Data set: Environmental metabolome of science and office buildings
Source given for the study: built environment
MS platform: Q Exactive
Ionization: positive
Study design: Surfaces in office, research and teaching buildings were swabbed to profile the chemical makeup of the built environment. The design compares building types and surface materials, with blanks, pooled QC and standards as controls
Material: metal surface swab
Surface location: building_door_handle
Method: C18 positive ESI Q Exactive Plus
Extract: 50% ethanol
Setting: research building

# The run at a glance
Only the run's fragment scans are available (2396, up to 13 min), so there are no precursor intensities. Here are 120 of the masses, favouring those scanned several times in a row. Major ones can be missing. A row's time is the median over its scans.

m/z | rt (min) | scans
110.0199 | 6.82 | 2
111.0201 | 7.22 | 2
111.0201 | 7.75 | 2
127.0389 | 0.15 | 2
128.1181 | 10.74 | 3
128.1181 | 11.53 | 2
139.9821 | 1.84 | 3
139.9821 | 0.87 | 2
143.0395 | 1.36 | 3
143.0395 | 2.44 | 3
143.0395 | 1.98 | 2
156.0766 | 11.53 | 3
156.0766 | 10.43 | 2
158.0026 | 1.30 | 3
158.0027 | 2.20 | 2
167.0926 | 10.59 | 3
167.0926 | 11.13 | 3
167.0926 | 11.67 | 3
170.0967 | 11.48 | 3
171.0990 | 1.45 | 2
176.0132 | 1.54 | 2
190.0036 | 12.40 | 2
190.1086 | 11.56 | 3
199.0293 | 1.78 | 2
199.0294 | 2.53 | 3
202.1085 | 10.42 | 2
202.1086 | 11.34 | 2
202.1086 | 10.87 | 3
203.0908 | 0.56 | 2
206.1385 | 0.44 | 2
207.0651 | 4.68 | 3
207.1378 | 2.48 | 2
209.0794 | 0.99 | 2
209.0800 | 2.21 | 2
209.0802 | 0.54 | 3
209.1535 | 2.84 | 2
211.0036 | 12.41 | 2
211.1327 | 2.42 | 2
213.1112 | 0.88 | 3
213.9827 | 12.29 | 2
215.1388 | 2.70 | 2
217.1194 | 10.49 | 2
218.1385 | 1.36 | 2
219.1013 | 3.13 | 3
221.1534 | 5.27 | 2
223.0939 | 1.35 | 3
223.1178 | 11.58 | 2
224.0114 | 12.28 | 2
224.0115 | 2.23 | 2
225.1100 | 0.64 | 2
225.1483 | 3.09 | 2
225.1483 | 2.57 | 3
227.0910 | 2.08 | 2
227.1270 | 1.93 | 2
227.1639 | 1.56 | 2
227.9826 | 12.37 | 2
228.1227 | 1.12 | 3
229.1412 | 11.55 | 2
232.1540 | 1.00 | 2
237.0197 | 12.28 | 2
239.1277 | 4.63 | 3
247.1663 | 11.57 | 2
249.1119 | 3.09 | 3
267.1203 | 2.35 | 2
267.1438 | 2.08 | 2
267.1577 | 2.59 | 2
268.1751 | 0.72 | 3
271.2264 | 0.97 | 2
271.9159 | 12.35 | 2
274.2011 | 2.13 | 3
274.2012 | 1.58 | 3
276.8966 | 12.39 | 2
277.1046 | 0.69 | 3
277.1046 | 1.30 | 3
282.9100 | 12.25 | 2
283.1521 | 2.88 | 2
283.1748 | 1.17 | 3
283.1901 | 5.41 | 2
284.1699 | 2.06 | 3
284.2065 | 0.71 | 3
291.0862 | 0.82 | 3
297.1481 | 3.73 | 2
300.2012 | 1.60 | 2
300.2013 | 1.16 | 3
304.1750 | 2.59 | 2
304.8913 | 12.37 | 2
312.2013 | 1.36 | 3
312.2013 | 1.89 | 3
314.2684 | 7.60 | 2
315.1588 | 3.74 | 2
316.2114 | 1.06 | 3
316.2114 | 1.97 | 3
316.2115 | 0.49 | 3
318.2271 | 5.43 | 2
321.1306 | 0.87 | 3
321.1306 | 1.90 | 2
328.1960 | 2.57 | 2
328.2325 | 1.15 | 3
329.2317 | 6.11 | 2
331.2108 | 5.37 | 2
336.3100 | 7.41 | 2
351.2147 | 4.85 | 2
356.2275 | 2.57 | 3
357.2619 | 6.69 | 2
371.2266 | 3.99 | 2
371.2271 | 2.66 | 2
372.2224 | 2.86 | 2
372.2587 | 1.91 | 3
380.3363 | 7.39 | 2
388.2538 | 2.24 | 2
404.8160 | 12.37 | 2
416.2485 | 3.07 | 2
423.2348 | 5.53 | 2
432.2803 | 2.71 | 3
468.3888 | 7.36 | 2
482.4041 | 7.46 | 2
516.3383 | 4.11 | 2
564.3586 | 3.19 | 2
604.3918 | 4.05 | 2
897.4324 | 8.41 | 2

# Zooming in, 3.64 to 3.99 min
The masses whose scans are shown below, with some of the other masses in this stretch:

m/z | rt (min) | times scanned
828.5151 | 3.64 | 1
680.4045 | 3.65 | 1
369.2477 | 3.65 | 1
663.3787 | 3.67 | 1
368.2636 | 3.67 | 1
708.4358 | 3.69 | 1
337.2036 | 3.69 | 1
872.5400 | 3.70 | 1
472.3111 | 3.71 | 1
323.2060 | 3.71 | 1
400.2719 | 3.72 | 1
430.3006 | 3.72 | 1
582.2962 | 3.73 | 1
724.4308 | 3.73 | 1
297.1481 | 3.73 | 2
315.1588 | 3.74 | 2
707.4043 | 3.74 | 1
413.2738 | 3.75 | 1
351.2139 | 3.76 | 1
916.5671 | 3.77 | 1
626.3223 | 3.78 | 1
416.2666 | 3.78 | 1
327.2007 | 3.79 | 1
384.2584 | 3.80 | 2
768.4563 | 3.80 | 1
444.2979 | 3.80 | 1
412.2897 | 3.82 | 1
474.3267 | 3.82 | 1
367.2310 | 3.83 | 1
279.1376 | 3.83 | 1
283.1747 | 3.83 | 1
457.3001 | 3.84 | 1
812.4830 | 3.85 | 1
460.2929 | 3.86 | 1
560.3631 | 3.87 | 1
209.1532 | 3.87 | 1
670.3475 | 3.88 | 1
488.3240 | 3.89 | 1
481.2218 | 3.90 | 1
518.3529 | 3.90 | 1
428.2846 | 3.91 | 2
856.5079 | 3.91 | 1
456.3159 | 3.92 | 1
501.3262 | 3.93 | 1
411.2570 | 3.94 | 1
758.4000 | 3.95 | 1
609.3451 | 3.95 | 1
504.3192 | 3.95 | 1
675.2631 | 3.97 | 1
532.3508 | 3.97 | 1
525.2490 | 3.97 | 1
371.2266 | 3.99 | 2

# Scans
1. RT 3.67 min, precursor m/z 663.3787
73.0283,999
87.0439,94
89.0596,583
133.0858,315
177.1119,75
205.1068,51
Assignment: Tentative composition C29H59O16+. Confidence 0.74.
Fragment ions: 73.0283: C3H5O2+; 87.0439: C4H7O2+; 89.0596: C4H9O2+; 205.1068: C9H17O5+

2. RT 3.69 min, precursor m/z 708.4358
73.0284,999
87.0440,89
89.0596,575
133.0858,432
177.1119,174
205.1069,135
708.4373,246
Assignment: Formula candidates: C31H66NO16+, score 0.17. By mass alone: 89.0596 C4H9O2+, 87.0440 C4H7O2+, 73.0284 C3H5O2+.

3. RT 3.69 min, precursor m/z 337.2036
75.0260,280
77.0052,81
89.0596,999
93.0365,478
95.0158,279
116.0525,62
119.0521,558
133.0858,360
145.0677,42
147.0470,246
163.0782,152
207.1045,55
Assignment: Formula candidates: C16H33O5S+, score 0.23. By mass alone: 89.0596 C4H9O2+.

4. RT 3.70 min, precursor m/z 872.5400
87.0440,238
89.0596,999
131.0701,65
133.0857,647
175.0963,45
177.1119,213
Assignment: [M+NH4]+ of C38H78O20, probably OCCOCCOCCOCCOCCOCCOCCOCCOCCOCCOCCOCCOCCOCCOCCOCCOCCOCCOCCO. Confidence 0.73.
Possible structures for C38H78O20 [M+NH4]+ (probability): OCCOCCOCCOCCOCCOCCOCCOCCOCCOCCOCCOCCOCCOCCOCCOCCOCCOCCOCCO, p=73%; none of these, p=27%
Fragment ions: 87.0440: C4H7O2+; 89.0596: C4H9O2+ from *CCOCCO; 131.0701: C6H11O3+; 175.0963: C8H15O4+

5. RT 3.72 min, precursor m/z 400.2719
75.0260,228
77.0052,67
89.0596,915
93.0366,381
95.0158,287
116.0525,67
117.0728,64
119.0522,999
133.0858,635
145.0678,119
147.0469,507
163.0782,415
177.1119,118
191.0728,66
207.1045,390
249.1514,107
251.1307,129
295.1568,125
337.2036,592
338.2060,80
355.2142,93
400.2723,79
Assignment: By mass alone: 89.0596 C4H9O2+.

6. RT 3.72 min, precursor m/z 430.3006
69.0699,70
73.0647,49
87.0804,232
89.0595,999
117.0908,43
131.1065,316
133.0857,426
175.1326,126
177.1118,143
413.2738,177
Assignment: Tentatively CCCOCCOCCOCCOCCOCCOCCOCCOCCO (C19H40O9, [M+NH4]+). Confidence 0.55.
Possible structures for C19H40O9 [M+NH4]+ (probability): CCCOCCOCCOCCOCCOCCOCCOCCOCCO, p=55%; CC(C)OCCOCCOCCOCCOCCOCCOCCOCCO, p=7%; none of these, p=38%
Fragment ions: 69.0699: C5H9+; 73.0647: C4H9O+; 87.0804: C5H11O+; 89.0595: C4H9O2+; 117.0908: C6H13O2+; 131.1065: C7H15O2+; 175.1326: C9H19O3+; 413.2738: C19H41O9+ (loss of NH3)

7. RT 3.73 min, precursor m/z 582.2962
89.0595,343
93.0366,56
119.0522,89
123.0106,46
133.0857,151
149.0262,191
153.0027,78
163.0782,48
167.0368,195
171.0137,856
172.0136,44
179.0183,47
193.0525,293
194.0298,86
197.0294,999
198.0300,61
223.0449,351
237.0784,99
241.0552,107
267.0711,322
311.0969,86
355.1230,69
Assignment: By mass alone: 89.0595 C4H9O2+.

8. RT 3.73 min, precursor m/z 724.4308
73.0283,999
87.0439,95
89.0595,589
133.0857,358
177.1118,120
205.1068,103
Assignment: Likely formula C31H62O17 ([M+NH4]+, ion C31H66NO17+). Confidence 0.82. Class: Carboxylic acids and derivatives.
Possible structures for C31H62O17 [M+NH4]+ (probability): O=C(O)CCOCCOCCOCCOCCOCCOCCOCCOCCOCCOCCOCCOCCOCCOCCO, p=15%; O=COCCOCCOCCOCCOCCOCCOCCOCCOCCOCCOCCOCCOCCOCCOCCO (in silico), p=10%; COC(=O)COCCOCCOCCOCCOCCOCCOCCOCCOCCOCCOCCOCCOCCOCCO, p=8%; none of these, p=67%
Fragment ions: 73.0283: C3H5O2+; 87.0439: C4H7O2+; 89.0595: C4H9O2+; 205.1068: C9H17O5+

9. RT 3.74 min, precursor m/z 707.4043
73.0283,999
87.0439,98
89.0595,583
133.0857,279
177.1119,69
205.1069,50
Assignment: Comes out with scan 8, and the two masses fit one molecule, C31H62O17, as [M+NH4]+ there and [M+H]+ here. So this ion is probably C31H63O17+.
Possible structures for C31H62O17 [M+H]+ (probability): O=COCCOCCOCCOCCOCCOCCOCCOCCOCCOCCOCCOCCOCCOCCOCCO (in silico), p=11%; O=C(O)CCOCCOCCOCCOCCOCCOCCOCCOCCOCCOCCOCCOCCOCCOCCO, p=9%; COC(=O)COCCOCCOCCOCCOCCOCCOCCOCCOCCOCCOCCOCCOCCOCCO, p=4%; none of these, p=76%
Fragment ions: 73.0283: C3H5O2+; 87.0439: C4H7O2+; 89.0595: C4H9O2+; 205.1069: C9H17O5+

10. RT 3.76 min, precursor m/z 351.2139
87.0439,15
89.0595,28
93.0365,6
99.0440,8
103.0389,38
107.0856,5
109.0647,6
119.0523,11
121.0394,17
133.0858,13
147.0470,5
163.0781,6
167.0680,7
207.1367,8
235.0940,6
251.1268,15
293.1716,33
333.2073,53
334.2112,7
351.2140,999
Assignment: Likely formula C18H32O5 ([M+Na]+, ion C18H32NaO5+). Confidence 0.87.
Fragment ions: 87.0439: C4H7O2+; 99.0440: C5H7O2+; 103.0389: C4H7O3+; 107.0856: C8H11+; 109.0647: C7H9O+; 167.0680: C7H12NaO3+ (loss of C11H20O2); 235.0940: C11H16NaO4+ (loss of C7H16O); 293.1716: C15H26NaO4+ (loss of C3H6O); 351.2140: C18H32NaO5+ (precursor)

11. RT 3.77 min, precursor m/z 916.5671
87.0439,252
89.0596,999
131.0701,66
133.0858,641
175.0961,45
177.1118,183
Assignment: [M+NH4]+ of C40H82O21, probably OCCOCCOCCOCCOCCOCCOCCOCCOCCOCCOCCOCCOCCOCCOCCOCCOCCOCCOCCOCCO. Confidence 0.77. Class: Organooxygen compounds.
Possible structures for C40H82O21 [M+NH4]+ (probability): OCCOCCOCCOCCOCCOCCOCCOCCOCCOCCOCCOCCOCCOCCOCCOCCOCCOCCOCCOCCO, p=77%; none of these, p=23%
Fragment ions: 87.0439: C4H7O2+; 89.0596: C4H9O2+ from *CCOCCO; 131.0701: C6H11O3+; 175.0961: C8H15O4+

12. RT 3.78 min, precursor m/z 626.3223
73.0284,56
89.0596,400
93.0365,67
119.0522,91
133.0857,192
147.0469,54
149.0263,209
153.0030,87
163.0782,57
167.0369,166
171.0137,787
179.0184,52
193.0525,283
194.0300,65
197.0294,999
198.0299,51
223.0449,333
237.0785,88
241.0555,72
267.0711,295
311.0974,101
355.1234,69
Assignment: By mass alone: 89.0596 C4H9O2+, 73.0284 C3H5O2+.

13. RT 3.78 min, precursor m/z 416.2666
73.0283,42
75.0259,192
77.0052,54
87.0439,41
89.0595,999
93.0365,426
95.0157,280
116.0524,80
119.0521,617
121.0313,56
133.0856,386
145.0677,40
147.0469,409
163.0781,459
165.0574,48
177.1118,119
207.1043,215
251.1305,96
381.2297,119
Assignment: Mass differences fit H2O + NH3 to 381.2297. By mass alone: 89.0595 C4H9O2+.

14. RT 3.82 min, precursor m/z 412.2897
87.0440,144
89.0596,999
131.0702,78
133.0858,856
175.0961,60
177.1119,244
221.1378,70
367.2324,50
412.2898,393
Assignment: Tentative composition C19H42NO8+. Confidence 0.76.
Fragment ions: 87.0440: C4H7O2+; 89.0596: C4H9O2+; 131.0702: C6H11O3+; 175.0961: C8H15O4+; 221.1378: C10H21O5+ (loss of C9H21NO3); 367.2324: C17H35O8+ (loss of C2H7N); 412.2898: C19H42NO8+ (precursor)

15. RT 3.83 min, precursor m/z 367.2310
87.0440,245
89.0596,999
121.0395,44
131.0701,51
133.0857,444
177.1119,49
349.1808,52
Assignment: Likely formula C17H34O8 ([M+H]+, ion C17H35O8+). Confidence 0.84. Class: Organooxygen compounds.
Possible structures for C17H34O8 [M+H]+ (probability): C=CCOCCOCCOCCOCCOCCOCCOCCO, p=20%; C=C(C)OCCOCCOCCOCCOCCOCCOCCO, p=10%; none of these, p=70%
Fragment ions: 87.0440: C4H7O2+; 89.0596: C4H9O2+; 131.0701: C6H11O3+

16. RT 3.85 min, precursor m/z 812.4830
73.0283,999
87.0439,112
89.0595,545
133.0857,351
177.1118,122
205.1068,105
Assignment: Likely formula C35H70O19 ([M+NH4]+, ion C35H74NO19+). Confidence 0.75.
Possible structures for C35H70O19 [M+NH4]+ (probability): O=COCCOCCOCCOCCOCCOCCOCCOCCOCCOCCOCCOCCOCCOCCOCCOCCOCCO (in silico), p=13%; COC(=O)COCCOCCOCCOCCOCCOCCOCCOCCOCCOCCOCCOCCOCCOCCOCCOCCO, p=9%; O=C(O)CCOCCOCCOCCOCCOCCOCCOCCOCCOCCOCCOCCOCCOCCOCCOCCOCCO, p=7%; none of these, p=71%
Fragment ions: 73.0283: C3H5O2+; 87.0439: C4H7O2+; 89.0595: C4H9O2+; 205.1068: C9H17O5+

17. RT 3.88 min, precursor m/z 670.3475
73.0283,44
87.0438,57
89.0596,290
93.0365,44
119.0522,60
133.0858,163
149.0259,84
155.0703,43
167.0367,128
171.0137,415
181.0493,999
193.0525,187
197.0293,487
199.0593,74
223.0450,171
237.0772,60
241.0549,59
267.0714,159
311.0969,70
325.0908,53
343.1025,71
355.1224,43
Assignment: By mass alone: 89.0596 C4H9O2+, 87.0438 C4H7O2+.

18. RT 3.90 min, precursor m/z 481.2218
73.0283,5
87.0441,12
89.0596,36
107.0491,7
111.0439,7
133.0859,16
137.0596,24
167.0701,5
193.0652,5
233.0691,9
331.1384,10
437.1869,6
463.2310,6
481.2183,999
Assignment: By mass alone: 111.0439 C6H7O2+, 107.0491 C7H7O+, 89.0596 C4H9O2+, 87.0441 C4H7O2+, 73.0283 C3H5O2+.

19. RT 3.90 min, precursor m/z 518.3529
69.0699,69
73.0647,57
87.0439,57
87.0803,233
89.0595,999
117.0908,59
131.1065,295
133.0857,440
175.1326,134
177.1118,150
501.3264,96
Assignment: Level 3: related to the [M+NH4]+ ion of dodecaethylene glycol, OCCOCCOCCOCCOCCOCCOCCOCCOCCOCCOCCOCCO, with -CH2O2 (-46.0055 Da). Ion C23H52NO11+, neutral C23H48O11. Treat the relationship as a lead only.
Fragment ions: 73.0647: C4H9O+; 87.0439: C4H7O2+; 87.0803: C5H11O+; 89.0595: C4H9O2+; 117.0908: C6H13O2+; 131.1065: C7H15O2+; 175.1326: C9H19O3+; 501.3264: C23H49O11+ (loss of NH3)

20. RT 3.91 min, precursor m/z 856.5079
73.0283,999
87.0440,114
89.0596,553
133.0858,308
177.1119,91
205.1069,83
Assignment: Tentative composition C37H78NO20+. Confidence 0.66.
Possible structures for C37H74O20 [M+NH4]+ (probability): COC(=O)COCCOCCOCCOCCOCCOCCOCCOCCOCCOCCOCCOCCOCCOCCOCCOCCOCCO, p=27%; O=C(O)CCOCCOCCOCCOCCOCCOCCOCCOCCOCCOCCOCCOCCOCCOCCOCCOCCOCCO, p=23%; none of these, p=50%
Fragment ions: 73.0283: C3H5O2+; 87.0440: C4H7O2+; 89.0596: C4H9O2+; 205.1069: C9H17O5+

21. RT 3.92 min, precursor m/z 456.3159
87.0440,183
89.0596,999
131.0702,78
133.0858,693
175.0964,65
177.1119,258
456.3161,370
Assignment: Tentative composition C21H46NO9+. Confidence 0.67.
Fragment ions: 87.0440: C4H7O2+; 89.0596: C4H9O2+; 131.0702: C6H11O3+; 175.0964: C8H15O4+; 456.3161: C21H46NO9+ (precursor)

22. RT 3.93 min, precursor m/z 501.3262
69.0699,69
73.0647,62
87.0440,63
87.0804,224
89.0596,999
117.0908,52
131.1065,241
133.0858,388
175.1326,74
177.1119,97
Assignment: Appears at about the same time as scan 19, and together they fit one molecule, C23H48O11, as [M+NH4]+ there and [M+H]+ here. The ion is then C23H49O11+.
Possible structures for C23H48O11 [M+H]+ (probability): CCCOCCOCCOCCOCCOCCOCCOCCOCCOCCOCCO, p=15%; CC(C)OCCOCCOCCOCCOCCOCCOCCOCCOCCOCCO, p=13%; none of these, p=72%
Fragment ions: 69.0699: C5H9+; 73.0647: C4H9O+; 87.0440: C4H7O2+; 87.0804: C5H11O+; 89.0596: C4H9O2+; 117.0908: C6H13O2+; 131.1065: C7H15O2+; 175.1326: C9H19O3+

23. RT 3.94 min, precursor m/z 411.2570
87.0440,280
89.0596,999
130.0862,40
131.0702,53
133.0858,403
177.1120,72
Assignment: Likely formula C19H38O9 ([M+H]+, ion C19H39O9+). Confidence 0.91.
Possible structures for C19H38O9 [M+H]+ (probability): C=CCOCCOCCOCCOCCOCCOCCOCCOCCO, p=41%; C=C(C)OCCOCCOCCOCCOCCOCCOCCOCCO, p=5%; none of these, p=54%
Fragment ions: 87.0440: C4H7O2+; 89.0596: C4H9O2+; 131.0702: C6H11O3+

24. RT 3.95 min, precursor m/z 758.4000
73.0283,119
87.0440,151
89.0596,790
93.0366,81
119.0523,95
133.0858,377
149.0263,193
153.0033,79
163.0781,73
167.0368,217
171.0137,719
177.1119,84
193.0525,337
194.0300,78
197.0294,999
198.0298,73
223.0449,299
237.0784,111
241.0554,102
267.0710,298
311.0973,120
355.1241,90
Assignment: By mass alone: 89.0596 C4H9O2+, 87.0440 C4H7O2+, 73.0283 C3H5O2+.

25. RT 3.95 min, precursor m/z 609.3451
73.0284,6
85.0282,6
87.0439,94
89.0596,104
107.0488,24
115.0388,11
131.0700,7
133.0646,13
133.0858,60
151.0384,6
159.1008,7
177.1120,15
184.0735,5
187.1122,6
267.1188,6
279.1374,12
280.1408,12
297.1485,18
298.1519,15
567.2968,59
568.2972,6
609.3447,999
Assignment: Tentatively C=CCOCCOCCOCCOCCOCCOCCOCCOCCOCCOCCOCCOCCO (C27H54O13, [M+Na]+). Another ion of the same compound would help confirm this. Confidence 0.51.
Fragment ions: 73.0284: C3H5O2+; 85.0282: C4H5O2+; 87.0439: C4H7O2+; 89.0596: C4H9O2+; 107.0488: C7H7O+; 115.0388: C5H7O3+; 131.0700: C6H11O3+; 133.0646: C9H9O+; 151.0384: C8H7O3+; 159.1008: C8H15O3+; 187.1122: C13H15O+; 279.1374: C19H19O2+; 297.1485: C19H21O3+; 567.2968: C24H48NaO13+ (loss of C3H6); 609.3447: C27H54NaO13+ (precursor)

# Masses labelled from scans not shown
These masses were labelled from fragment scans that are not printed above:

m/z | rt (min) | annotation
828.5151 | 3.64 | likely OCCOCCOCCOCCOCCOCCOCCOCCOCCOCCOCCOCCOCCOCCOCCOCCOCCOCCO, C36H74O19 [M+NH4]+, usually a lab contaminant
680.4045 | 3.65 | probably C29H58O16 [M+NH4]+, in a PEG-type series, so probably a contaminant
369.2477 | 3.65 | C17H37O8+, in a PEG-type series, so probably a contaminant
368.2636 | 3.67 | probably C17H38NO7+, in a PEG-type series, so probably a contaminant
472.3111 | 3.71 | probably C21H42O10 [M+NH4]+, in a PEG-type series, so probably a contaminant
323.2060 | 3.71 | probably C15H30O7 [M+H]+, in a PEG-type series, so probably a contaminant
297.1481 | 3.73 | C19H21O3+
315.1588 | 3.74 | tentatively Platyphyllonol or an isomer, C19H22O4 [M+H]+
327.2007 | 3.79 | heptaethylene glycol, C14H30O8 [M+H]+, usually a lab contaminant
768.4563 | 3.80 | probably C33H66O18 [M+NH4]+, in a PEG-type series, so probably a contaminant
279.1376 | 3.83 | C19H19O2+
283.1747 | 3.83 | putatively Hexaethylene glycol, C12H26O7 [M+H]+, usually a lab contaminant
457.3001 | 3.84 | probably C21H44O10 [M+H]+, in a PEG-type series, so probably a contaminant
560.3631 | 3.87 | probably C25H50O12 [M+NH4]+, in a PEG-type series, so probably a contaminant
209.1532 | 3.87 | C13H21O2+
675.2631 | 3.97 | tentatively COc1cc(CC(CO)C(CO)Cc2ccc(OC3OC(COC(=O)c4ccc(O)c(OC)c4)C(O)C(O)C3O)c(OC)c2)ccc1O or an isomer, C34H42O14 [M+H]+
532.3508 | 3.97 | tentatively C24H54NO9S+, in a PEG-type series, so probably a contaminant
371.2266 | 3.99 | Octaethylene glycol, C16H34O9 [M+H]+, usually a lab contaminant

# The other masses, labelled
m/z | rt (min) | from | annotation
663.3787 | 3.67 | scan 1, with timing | probably [M+H]+ of the molecule that gives 680.4045 (C29H58O16), in a PEG-type series, so probably a contaminant
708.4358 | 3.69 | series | likely an ethoxylated polymer, in a series 44.026 Da apart in neutral mass
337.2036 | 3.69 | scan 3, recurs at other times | unknown (perhaps background, or a peak's tail)
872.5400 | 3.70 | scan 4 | likely OCCOCCOCCOCCOCCOCCOCCOCCOCCOCCOCCOCCOCCOCCOCCOCCOCCOCCOCCO, C38H78O20 [M+NH4]+, usually a lab contaminant
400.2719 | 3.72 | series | likely an ethoxylated polymer, in a series 44.026 Da apart in neutral mass
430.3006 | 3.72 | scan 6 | tentatively CCCOCCOCCOCCOCCOCCOCCOCCOCCO, C19H40O9 [M+NH4]+, usually a lab contaminant
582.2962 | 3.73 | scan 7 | unknown
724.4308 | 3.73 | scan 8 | probably C31H62O17 [M+NH4]+, in a PEG-type series, so probably a contaminant
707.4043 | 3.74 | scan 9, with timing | probably [M+H]+ of the molecule that gives 724.4308 (C31H62O17), in a PEG-type series, so probably a contaminant
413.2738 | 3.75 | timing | probably [M+H]+ of the molecule that gives 430.3006 (tentatively CCCOCCOCCOCCOCCOCCOCCOCCOCCO), usually a lab contaminant
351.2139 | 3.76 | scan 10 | probably C18H32O5 [M+Na]+
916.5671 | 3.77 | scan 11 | likely OCCOCCOCCOCCOCCOCCOCCOCCOCCOCCOCCOCCOCCOCCOCCOCCOCCOCCOCCOCCO, C40H82O21 [M+NH4]+, usually a lab contaminant
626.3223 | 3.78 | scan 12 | unknown
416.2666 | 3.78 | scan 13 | unknown
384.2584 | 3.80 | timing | probably [M+NH4]+ of the molecule that gives 367.2310 (C17H34O8), in a PEG-type series, so probably a contaminant
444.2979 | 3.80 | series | likely an ethoxylated polymer, in a series 44.026 Da apart in neutral mass
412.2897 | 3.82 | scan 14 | tentatively C19H42NO8+, in a PEG-type series, so probably a contaminant
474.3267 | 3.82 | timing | probably [M+NH4]+ of the molecule that gives 457.3001 (C21H44O10), in a PEG-type series, so probably a contaminant
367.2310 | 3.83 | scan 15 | probably C17H34O8 [M+H]+, in a PEG-type series, so probably a contaminant
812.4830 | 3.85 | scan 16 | probably C35H70O19 [M+NH4]+, in a PEG-type series, so probably a contaminant
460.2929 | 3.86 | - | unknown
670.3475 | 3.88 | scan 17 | unknown
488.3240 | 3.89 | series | likely an ethoxylated polymer, in a series 44.026 Da apart in neutral mass
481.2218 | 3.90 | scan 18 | unknown
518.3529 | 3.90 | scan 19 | probably C23H48O11 [M+NH4]+, in a PEG-type series, so probably a contaminant
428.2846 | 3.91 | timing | probably [M+NH4]+ of the molecule that gives 411.2570 (C19H38O9), in a PEG-type series, so probably a contaminant
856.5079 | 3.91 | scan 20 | tentatively C37H78NO20+, in a PEG-type series, so probably a contaminant
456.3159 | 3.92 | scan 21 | tentatively C21H46NO9+, in a PEG-type series, so probably a contaminant
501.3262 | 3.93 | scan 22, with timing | probably [M+H]+ of the molecule that gives 518.3529 (C23H48O11), in a PEG-type series, so probably a contaminant
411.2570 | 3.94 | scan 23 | probably C19H38O9 [M+H]+, in a PEG-type series, so probably a contaminant
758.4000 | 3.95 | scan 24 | unknown
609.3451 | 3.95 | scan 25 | tentatively C=CCOCCOCCOCCOCCOCCOCCOCCOCCOCCOCCOCCOCCO, C27H54O13 [M+Na]+, usually a lab contaminant
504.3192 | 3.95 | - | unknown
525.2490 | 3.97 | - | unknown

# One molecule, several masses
- At 3.65 min, 2 masses probably come from one molecule, C29H58O16, in a PEG-type series, so probably a contaminant: 680.4045 [M+NH4]+ and 663.3787 [M+H]+.
- At 3.72 min, 2 masses probably come from one molecule, tentatively CCCOCCOCCOCCOCCOCCOCCOCCOCCO (C19H40O9), usually a lab contaminant: 430.3006 [M+NH4]+ and 413.2738 [M+H]+.
- At 3.73 min, 2 masses probably come from one molecule, C31H62O17, in a PEG-type series, so probably a contaminant: 724.4308 [M+NH4]+ and 707.4043 [M+H]+.
- At 3.83 min, 2 masses probably come from one molecule, C17H34O8, in a PEG-type series, so probably a contaminant: 367.2310 [M+H]+ and 384.2584 [M+NH4]+.
- At 3.84 min, 2 masses probably come from one molecule, C21H44O10, in a PEG-type series, so probably a contaminant: 457.3001 [M+H]+ and 474.3267 [M+NH4]+.
- At 3.90 min, 2 masses probably come from one molecule, C23H48O11, in a PEG-type series, so probably a contaminant: 518.3529 [M+NH4]+ and 501.3262 [M+H]+.
- At 3.94 min, 2 masses probably come from one molecule, C19H38O9, in a PEG-type series, so probably a contaminant: 411.2570 [M+H]+ and 428.2846 [M+NH4]+.